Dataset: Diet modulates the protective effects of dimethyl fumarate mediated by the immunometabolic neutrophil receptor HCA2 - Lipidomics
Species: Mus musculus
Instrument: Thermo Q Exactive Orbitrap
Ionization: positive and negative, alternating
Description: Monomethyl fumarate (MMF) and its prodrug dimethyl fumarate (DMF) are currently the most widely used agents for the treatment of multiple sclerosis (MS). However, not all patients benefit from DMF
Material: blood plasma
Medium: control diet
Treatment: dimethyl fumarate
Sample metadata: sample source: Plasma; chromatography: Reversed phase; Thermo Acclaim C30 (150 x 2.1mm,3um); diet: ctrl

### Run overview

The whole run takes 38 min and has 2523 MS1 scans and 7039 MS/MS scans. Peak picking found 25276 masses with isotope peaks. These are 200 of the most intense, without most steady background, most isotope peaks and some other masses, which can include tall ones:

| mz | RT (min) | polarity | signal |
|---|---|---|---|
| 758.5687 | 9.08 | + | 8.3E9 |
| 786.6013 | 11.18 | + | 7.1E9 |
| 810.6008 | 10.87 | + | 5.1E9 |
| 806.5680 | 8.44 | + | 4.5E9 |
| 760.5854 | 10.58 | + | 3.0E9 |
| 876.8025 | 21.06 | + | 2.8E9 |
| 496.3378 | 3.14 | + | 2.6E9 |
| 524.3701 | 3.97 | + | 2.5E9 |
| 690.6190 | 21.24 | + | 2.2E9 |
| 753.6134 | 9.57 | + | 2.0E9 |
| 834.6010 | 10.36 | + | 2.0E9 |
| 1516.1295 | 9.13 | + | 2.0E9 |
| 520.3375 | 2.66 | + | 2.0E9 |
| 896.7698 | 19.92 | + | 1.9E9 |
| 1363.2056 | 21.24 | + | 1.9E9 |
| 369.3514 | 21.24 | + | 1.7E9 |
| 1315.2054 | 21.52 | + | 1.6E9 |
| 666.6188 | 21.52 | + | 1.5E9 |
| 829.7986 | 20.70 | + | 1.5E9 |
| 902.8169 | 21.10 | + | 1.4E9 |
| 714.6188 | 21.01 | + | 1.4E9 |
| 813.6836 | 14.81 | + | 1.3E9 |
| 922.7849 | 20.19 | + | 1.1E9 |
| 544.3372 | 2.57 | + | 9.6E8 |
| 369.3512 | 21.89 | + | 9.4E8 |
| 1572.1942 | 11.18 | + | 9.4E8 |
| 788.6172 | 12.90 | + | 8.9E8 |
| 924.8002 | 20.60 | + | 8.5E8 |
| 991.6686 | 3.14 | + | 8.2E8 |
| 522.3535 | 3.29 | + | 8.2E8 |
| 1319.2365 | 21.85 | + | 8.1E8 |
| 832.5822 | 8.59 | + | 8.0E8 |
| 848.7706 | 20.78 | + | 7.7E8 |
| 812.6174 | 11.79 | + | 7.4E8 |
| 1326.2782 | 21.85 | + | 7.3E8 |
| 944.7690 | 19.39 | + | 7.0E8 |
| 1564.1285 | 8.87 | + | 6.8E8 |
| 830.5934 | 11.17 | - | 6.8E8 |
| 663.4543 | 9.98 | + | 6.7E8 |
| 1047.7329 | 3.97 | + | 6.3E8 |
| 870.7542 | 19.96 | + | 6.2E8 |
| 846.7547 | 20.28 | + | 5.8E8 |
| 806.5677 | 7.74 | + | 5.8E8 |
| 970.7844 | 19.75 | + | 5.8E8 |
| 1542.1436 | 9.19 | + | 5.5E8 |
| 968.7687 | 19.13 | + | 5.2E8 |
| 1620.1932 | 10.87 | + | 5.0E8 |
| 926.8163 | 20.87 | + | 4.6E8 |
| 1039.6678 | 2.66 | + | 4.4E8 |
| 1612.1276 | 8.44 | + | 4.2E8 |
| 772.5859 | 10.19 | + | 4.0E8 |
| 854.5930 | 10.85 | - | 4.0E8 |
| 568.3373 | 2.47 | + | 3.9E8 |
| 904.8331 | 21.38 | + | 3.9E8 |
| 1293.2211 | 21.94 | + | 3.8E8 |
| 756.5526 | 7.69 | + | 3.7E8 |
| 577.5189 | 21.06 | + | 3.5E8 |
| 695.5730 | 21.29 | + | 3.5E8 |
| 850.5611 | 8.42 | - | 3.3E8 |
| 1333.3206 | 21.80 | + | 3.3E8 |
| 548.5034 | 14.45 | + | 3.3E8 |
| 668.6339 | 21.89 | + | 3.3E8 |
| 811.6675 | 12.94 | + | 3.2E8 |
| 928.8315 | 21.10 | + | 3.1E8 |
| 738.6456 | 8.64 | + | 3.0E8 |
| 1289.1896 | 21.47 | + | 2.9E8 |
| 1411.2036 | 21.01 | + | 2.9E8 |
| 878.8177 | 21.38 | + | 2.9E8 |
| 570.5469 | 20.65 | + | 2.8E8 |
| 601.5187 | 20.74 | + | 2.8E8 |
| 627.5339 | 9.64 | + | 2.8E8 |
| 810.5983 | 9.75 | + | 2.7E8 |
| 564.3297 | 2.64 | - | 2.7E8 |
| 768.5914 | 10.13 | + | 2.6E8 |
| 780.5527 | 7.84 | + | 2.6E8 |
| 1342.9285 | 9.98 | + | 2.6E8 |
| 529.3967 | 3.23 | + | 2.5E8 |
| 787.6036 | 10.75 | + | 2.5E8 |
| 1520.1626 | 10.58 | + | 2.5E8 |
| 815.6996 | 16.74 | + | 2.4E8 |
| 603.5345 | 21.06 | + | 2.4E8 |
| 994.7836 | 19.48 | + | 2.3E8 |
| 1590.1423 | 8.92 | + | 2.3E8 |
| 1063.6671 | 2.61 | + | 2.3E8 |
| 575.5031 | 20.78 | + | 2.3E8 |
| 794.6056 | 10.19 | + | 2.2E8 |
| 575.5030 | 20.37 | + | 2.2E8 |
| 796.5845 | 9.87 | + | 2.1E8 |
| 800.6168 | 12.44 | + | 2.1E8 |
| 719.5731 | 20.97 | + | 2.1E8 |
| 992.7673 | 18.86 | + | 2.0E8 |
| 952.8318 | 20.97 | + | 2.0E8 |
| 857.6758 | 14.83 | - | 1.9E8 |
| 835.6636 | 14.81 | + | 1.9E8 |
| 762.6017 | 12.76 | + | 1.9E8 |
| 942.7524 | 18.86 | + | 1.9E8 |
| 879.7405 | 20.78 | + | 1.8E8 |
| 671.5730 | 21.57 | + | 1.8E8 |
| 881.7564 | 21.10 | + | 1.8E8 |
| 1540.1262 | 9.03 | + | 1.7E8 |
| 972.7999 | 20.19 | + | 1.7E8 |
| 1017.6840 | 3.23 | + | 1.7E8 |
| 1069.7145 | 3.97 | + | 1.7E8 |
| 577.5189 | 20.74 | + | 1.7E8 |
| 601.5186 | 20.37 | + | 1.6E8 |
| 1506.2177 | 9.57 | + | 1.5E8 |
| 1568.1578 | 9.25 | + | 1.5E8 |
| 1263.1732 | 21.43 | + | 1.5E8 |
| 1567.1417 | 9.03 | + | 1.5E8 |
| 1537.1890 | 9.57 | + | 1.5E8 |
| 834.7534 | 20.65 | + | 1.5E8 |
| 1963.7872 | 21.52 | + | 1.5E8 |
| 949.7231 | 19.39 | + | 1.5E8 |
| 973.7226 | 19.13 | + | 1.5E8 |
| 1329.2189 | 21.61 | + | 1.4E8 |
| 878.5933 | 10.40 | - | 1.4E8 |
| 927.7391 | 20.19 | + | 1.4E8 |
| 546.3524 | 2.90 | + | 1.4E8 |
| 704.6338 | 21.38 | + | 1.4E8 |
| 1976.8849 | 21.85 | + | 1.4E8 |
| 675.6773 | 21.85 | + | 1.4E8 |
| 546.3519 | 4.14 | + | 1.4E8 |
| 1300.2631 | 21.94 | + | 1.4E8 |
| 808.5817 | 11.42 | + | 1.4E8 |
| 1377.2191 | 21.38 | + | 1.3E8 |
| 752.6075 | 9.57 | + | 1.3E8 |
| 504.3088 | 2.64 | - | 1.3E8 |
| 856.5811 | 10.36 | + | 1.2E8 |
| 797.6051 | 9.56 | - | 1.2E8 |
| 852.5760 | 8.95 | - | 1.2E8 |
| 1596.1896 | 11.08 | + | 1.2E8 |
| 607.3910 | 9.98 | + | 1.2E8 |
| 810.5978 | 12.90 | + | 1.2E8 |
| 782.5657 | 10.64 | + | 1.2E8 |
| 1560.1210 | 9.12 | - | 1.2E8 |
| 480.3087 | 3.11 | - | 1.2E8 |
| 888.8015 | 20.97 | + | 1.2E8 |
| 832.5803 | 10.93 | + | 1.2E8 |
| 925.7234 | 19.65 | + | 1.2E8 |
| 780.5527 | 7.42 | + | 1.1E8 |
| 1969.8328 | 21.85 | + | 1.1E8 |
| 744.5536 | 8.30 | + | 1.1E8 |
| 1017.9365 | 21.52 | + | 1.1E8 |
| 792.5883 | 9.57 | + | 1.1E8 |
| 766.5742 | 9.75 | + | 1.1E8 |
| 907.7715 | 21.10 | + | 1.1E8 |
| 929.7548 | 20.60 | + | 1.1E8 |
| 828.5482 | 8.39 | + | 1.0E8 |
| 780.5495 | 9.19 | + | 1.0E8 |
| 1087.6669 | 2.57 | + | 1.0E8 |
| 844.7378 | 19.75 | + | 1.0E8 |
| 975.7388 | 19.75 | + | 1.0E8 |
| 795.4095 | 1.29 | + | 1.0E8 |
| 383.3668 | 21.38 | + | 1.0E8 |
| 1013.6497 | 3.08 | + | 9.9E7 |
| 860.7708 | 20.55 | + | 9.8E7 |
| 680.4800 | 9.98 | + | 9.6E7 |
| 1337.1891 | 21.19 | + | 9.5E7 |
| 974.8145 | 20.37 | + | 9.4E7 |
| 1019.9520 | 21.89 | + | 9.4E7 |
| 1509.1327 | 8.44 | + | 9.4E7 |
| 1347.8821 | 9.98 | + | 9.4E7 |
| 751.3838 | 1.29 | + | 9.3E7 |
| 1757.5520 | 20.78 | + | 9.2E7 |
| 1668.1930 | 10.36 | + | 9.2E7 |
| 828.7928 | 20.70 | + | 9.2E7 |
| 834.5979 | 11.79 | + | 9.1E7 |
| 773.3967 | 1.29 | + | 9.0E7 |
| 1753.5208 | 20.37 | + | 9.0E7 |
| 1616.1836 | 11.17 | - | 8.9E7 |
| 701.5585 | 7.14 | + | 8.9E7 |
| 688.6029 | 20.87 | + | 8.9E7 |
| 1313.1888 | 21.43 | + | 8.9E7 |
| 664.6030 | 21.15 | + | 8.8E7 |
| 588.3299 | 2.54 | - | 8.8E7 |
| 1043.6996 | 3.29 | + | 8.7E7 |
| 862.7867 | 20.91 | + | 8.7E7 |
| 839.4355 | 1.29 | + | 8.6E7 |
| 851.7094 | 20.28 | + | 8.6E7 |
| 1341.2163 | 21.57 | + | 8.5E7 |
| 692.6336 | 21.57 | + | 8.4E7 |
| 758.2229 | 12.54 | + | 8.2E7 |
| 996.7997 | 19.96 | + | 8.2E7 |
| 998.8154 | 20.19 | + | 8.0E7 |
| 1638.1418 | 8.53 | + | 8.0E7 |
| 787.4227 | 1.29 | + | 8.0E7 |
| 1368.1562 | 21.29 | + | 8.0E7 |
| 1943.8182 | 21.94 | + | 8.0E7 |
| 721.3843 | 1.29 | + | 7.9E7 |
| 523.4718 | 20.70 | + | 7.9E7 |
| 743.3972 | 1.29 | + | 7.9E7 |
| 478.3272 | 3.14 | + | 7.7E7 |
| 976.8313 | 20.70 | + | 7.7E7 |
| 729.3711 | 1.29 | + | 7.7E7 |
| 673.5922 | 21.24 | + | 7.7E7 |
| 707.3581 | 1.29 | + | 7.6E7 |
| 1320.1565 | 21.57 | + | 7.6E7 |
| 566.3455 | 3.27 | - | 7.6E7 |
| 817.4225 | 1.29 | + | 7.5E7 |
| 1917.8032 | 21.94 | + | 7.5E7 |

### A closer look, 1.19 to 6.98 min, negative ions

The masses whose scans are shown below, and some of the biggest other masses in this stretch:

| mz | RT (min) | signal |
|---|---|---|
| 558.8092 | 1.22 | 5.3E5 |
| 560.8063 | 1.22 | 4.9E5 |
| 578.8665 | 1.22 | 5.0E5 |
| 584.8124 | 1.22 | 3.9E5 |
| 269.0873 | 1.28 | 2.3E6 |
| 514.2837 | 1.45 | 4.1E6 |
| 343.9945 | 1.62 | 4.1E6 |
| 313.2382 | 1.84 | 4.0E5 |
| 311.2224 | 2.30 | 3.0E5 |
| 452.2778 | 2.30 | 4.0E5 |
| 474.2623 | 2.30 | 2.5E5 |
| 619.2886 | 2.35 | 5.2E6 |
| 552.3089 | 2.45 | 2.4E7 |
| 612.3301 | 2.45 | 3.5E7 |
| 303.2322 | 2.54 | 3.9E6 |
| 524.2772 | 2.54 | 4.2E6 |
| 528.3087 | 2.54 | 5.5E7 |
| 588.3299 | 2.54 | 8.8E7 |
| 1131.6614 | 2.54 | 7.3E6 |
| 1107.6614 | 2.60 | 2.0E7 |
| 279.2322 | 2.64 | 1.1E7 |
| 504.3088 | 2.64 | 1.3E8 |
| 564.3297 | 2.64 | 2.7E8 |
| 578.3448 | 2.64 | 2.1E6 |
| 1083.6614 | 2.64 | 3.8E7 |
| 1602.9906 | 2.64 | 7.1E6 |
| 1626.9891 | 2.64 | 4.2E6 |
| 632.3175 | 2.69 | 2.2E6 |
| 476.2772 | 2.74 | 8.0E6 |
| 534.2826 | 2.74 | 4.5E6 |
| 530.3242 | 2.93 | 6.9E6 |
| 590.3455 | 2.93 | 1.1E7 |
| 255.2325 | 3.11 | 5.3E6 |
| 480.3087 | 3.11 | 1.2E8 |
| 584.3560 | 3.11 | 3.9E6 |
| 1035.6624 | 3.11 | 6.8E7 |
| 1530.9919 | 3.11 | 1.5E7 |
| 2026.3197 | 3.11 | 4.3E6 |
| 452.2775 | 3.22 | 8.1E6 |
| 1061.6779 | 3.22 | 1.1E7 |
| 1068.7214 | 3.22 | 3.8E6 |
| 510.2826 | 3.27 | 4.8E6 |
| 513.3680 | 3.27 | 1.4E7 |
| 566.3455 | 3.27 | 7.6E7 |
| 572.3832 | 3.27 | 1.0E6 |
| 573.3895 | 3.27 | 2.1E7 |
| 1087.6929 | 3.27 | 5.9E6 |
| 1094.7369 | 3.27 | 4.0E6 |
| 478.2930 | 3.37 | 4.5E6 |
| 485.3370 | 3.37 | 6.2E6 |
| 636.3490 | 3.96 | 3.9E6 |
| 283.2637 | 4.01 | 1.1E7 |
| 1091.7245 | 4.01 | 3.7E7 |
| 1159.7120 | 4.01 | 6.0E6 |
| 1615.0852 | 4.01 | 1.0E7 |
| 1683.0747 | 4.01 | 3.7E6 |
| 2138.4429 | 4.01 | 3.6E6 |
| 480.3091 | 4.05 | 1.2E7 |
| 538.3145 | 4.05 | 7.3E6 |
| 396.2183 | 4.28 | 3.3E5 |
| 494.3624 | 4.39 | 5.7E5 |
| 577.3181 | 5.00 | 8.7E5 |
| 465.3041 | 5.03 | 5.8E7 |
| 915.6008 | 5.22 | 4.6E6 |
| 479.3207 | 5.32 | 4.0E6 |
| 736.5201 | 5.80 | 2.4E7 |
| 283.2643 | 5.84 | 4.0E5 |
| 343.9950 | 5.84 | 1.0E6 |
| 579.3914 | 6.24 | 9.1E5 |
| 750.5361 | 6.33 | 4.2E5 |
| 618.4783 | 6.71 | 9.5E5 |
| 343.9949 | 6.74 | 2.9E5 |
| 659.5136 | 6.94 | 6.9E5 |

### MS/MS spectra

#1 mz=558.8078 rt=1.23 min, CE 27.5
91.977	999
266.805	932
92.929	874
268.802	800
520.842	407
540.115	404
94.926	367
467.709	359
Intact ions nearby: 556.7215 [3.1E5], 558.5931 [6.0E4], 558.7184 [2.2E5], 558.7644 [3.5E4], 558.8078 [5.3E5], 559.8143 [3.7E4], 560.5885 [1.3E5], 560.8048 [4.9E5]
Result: Likely inorganic or metal-containing ion. Estimated probability 0.80.

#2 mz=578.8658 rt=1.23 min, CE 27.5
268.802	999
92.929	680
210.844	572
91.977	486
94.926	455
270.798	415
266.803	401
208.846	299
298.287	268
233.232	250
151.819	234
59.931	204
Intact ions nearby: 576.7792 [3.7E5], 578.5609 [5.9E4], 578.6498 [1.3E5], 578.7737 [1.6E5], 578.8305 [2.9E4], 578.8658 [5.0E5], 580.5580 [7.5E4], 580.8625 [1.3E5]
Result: Likely inorganic or metal-containing ion. Estimated probability 0.80.

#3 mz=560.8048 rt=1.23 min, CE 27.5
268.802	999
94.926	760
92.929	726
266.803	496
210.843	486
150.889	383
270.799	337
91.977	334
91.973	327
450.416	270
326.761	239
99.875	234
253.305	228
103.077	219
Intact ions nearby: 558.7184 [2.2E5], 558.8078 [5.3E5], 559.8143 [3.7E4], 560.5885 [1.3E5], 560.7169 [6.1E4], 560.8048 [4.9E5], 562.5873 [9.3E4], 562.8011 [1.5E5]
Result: Likely inorganic or metal-containing ion. Estimated probability 0.80.

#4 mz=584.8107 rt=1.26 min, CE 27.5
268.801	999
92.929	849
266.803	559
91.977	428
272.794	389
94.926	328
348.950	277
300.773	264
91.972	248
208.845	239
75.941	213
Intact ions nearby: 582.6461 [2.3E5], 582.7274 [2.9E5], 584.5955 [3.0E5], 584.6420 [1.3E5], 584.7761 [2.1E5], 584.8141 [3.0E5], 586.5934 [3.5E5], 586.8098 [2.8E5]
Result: Likely inorganic or metal-containing ion. Estimated probability 0.80. The spectrum may be mixed.

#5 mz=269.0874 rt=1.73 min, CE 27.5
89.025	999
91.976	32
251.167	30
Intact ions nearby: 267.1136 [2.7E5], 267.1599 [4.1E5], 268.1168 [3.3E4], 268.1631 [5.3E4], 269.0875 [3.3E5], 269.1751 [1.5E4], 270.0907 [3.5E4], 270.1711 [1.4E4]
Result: Best ion formula, uncertain: C9H17O9-. This scan alone may not settle the call. Estimated probability 0.81.
Annotated peaks: 89.025 C3H5O3-

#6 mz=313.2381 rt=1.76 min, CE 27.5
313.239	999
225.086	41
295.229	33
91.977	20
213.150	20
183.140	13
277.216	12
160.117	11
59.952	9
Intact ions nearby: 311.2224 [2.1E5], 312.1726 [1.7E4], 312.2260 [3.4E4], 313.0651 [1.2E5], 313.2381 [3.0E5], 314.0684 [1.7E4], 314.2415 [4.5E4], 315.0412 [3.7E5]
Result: Ion formula C18H33O4-; adduct and structure open.

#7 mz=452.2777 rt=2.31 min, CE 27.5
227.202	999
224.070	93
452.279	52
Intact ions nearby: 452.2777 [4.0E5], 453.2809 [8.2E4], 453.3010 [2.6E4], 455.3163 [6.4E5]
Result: Ion C21H43NO7P-, likely [M-H]- of C21H44NO7P; structure open. Estimated probability 0.98.
Annotated peaks: 224.070 C7H15NO5P- | 227.202 C14H27O2- | 452.279 C21H43NO7P- (precursor)

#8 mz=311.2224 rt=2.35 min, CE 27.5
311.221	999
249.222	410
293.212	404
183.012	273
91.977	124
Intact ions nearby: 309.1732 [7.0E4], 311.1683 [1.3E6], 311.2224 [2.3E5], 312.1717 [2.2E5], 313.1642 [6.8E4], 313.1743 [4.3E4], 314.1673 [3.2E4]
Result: Tentatively the lipid FA 18:2;O2 (C18H32O4, [M-H]-). Estimated probability 0.52. The spectrum may be mixed.
Annotated peaks: 249.222 C17H29O- (loss of CH2O3) | 293.212 C18H29O3- (loss of H2O) | 311.221 C18H31O4- (precursor)

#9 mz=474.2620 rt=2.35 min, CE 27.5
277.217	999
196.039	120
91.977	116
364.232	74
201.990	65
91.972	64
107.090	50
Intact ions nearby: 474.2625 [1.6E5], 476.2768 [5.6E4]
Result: Probably LPC 13:0, C21H44NO7P, as [M+Na-2H]-. Another ion of the same compound would help confirm this. Estimated probability 0.73.
Annotated peaks: 201.990 C4H6NNaO5P-

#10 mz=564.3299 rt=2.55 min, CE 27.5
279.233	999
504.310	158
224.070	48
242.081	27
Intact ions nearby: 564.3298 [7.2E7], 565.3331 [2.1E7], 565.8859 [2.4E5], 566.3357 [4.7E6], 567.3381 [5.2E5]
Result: Level 3: LPC 18:2 | C26H50NO7P | [M+HCOO]-.
Annotated peaks: 224.070 C7H15NO5P- | 279.233 C18H31O2- | 504.310 C25H47NO7P- (loss of C2H4O2)

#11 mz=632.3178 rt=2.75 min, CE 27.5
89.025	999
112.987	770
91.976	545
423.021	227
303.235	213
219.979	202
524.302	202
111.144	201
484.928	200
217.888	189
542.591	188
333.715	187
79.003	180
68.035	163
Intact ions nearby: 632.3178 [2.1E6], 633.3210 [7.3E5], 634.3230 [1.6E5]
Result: This mass peaks at the same time as that of scan 10, and the two masses fit one molecule, C26H50NO7P, as [M+HCOO]- there and [M+HCOO+HCOONa]- here. That would make the ion C28H52NNaO11P-.

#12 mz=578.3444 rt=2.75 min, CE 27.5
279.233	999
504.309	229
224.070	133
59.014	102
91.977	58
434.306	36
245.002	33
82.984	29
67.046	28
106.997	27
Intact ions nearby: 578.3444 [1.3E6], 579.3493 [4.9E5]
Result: Probably LPC 18:2, C26H50NO7P, as [M+CH3COO]-. Estimated probability 0.85.
Annotated peaks: 59.014 C2H3O2- | 224.070 C7H15NO5P- | 279.233 C18H31O2- | 504.309 C25H47NO7P- (loss of C3H6O2)

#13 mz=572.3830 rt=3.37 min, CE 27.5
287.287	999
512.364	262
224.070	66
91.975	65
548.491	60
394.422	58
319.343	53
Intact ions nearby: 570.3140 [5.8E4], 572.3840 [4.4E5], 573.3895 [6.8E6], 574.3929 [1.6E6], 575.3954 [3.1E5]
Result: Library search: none. No formula scored well. Mass differences fit C2H4O2 to 512.364.

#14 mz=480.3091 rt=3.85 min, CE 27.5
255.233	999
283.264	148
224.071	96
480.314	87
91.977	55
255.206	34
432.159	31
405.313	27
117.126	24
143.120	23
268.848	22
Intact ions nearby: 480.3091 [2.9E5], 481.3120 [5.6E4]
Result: Ion C23H47NO7P-, likely [M-H]- of C23H48NO7P; structure open. Estimated probability 0.96. Class: Glycerophospholipids.
Annotated peaks: 255.233 C16H31O2- | 283.264 C18H35O2- | 480.314 C23H47NO7P- (precursor)

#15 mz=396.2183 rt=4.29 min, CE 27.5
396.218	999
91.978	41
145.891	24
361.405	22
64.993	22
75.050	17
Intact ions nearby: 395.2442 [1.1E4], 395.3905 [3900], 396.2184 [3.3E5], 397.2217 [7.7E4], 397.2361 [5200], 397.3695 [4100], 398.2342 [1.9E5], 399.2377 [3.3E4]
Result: Best ion formula, uncertain: C24H30NO4-.

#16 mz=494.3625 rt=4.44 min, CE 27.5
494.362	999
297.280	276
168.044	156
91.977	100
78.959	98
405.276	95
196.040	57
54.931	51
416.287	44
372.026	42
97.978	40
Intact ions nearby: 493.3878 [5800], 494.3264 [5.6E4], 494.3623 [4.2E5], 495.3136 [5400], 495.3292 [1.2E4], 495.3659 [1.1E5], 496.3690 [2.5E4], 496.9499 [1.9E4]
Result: Best ion formula, uncertain: C25H53NO6P-. Estimated probability 0.65.
Possible structures for C25H54NO6P [M-H]- (probability): CCCCCCCCCCCCCCCCCCOCC(O)COP(=O)(O)OCCN(C)C, p=17% | other, p=83%
Annotated peaks: 78.959 O3P- | 168.044 C4H11NO4P- | 196.040 C5H11NO5P- | 297.280 C19H37O2- | 494.362 C25H53NO6P- (precursor)

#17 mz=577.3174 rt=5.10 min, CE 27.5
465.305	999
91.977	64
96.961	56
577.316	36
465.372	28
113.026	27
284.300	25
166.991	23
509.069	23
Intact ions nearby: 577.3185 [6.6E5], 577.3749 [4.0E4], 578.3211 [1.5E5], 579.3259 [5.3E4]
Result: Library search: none. Candidate ion formulas, none certain: C27H51N2O7P2- 0.76. Top candidate: [M-H]- of C27H52N2O7P2.

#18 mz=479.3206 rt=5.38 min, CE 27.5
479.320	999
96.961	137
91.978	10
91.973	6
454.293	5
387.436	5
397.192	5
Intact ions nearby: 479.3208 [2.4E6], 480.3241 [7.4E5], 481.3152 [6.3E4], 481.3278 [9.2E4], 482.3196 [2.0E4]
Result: Best ion formula, uncertain: C28H47O4S-. Estimated probability 0.67.
Possible structures for C28H48O4S [M-H]- (probability): C=C(CCC(C)C1CCC2C3CCC4CC(OS(=O)(=O)O)CCC4(C)C3CCC12C)C(C)C, p=25% | other, p=75%
Annotated peaks: 96.961 HO4S- | 479.320 C28H47O4S- (precursor)

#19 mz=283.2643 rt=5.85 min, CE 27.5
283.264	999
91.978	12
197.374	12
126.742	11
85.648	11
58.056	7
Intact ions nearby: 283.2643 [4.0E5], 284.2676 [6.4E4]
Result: Best ion formula, uncertain: C18H35O2-. This scan alone may not settle the call.

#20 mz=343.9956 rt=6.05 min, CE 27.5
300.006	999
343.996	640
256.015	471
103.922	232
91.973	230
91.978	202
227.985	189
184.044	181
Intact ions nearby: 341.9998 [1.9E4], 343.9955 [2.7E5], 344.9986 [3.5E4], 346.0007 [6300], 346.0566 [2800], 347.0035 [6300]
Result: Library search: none. Candidate ion formulas, none certain: C7H11N3O9PS- 0.19. Mass differences fit CO2 to 300.006.

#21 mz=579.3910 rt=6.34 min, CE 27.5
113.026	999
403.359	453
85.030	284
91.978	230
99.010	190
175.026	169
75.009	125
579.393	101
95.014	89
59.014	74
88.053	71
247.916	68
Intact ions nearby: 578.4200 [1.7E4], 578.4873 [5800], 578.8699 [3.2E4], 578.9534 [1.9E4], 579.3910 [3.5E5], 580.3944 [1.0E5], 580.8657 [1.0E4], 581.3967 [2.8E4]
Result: Ion C33H55O8-, likely [M-H]- of C33H56O8; structure open.

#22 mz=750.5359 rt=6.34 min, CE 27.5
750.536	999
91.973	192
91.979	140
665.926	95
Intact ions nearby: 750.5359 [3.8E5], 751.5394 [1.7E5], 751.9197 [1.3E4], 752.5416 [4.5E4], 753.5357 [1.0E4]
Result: Best ion formula, uncertain: C39H76NO12-. Another ion of the same compound would help confirm this.

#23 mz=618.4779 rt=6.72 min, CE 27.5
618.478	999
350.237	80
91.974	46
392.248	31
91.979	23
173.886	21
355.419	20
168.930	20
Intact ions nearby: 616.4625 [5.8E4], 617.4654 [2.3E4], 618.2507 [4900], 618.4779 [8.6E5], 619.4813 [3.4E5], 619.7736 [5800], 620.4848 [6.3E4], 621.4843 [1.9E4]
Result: Ion C34H68NO6S-, likely [M-H]- of C34H69NO6S; structure open. Estimated probability 0.76.
Possible structures for C34H69NO6S [M-H]- (probability): Sulfobacin A, CC(C)CCCCCCCCCCCC(O)CC(=O)NC(CS(=O)(=O)O)C(O)CCCCCCCCCCCC(C)C, p=48% | other, p=52%
Annotated peaks: 350.237 C17H36NO4S- | 392.248 C19H38NO5S- | 618.478 C34H68NO6S- (precursor)

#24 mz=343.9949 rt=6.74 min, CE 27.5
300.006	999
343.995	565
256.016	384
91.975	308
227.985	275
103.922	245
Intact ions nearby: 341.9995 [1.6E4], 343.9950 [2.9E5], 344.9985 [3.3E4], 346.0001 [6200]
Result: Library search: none. Candidate ion formulas, none certain: C8H12NO10P2- 0.22. Mass differences fit CO2 to 300.006.

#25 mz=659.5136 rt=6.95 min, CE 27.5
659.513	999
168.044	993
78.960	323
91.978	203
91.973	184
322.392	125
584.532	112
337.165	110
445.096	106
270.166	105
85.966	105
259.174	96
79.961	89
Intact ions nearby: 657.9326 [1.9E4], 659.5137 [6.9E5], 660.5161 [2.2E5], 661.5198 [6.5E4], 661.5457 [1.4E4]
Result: Ion C36H72N2O6P-, likely [M-H]- of C36H73N2O6P; structure open. Estimated probability 0.92.
Annotated peaks: 78.960 O3P- | 168.044 C4H11NO4P- | 659.513 C36H72N2O6P- (precursor)

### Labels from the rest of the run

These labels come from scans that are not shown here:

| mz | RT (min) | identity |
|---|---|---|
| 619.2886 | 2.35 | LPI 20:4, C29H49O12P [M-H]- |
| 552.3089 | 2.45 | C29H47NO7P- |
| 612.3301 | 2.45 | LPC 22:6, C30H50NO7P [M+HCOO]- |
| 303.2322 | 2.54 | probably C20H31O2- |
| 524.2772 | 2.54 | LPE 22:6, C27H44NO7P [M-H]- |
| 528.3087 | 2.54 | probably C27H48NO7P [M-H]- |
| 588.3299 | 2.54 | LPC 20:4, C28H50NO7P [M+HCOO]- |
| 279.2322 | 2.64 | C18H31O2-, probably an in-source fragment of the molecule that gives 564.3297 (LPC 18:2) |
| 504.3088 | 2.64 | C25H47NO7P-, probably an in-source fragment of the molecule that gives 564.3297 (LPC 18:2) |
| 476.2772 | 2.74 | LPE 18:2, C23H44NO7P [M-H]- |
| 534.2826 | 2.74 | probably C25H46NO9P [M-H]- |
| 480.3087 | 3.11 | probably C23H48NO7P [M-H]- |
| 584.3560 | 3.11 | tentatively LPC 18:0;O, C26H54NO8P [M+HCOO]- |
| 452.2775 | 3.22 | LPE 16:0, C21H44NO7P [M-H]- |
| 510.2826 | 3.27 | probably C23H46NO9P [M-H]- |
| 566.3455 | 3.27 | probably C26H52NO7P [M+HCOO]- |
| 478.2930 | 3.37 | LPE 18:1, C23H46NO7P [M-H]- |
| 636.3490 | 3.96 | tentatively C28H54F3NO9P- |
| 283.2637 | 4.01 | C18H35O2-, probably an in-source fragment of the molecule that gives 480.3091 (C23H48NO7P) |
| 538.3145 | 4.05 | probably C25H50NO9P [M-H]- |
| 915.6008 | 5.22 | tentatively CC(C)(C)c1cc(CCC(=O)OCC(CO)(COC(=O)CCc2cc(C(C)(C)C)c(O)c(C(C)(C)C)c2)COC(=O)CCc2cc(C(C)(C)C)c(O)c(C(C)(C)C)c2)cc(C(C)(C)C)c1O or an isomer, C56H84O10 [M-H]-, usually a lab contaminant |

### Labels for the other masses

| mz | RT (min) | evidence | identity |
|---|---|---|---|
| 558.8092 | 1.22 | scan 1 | probably an inorganic or metal-containing ion |
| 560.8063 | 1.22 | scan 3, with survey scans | probably an isotope peak of 558.8092 |
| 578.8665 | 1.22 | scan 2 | probably an inorganic or metal-containing ion |
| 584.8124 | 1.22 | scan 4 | probably an inorganic or metal-containing ion |
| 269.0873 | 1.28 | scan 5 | tentatively C9H17O9- |
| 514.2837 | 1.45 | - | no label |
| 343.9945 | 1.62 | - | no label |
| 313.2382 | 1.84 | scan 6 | probably C18H33O4- |
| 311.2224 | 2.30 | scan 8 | tentatively FA 18:2;O2, C18H32O4 [M-H]- (the spectrum may be mixed) |
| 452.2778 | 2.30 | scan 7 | probably C21H44NO7P [M-H]- |
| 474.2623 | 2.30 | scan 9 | likely LPC 13:0, C21H44NO7P [M+Na-2H]- |
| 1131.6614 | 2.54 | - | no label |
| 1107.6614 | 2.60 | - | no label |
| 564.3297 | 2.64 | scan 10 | LPC 18:2, C26H50NO7P [M+HCOO]- |
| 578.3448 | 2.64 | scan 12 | likely LPC 18:2, C26H50NO7P [M+CH3COO]- |
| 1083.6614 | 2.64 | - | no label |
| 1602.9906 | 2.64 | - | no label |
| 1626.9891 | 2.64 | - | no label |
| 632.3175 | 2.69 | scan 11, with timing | probably [M+HCOO+HCOONa]- of the molecule that gives 564.3297 (LPC 18:2) |
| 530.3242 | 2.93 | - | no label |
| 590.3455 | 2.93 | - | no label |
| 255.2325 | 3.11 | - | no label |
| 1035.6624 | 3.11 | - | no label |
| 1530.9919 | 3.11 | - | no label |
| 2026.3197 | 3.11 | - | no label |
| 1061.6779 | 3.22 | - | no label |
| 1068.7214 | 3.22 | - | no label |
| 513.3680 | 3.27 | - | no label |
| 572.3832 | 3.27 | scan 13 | no label |
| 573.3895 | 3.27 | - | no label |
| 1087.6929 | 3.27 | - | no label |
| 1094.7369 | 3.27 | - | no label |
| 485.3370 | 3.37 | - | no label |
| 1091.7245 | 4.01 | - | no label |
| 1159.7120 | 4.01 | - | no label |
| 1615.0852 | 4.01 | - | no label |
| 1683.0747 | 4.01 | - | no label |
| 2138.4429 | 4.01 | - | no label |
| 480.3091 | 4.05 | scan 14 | probably C23H48NO7P [M-H]- |
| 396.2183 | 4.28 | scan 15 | tentatively C24H30NO4- |
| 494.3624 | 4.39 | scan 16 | tentatively C25H53NO6P- |
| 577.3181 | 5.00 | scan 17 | no label |
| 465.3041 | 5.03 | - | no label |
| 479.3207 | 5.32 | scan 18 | tentatively C28H47O4S- |
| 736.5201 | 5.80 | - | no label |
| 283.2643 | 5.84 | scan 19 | tentatively C18H35O2- |
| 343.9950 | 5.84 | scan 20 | no label |
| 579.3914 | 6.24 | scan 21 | probably C33H56O8 [M-H]- |
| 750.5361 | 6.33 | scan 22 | tentatively C39H76NO12- |
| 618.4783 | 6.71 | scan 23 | probably C34H69NO6S [M-H]- |
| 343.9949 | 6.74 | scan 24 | no label |
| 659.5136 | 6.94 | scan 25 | probably C36H73N2O6P [M-H]- |

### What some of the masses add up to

- At 2.64 min, 4 masses probably come from one molecule, LPC 18:2 (C26H50NO7P): 564.3297 [M+HCOO]-, 632.3175 [M+HCOO+HCOONa]-, 279.2322 fragment and 504.3088 fragment.
- At 4.05 min, 2 masses probably come from one molecule, C23H48NO7P: 480.3091 [M-H]- and 283.2637 fragment.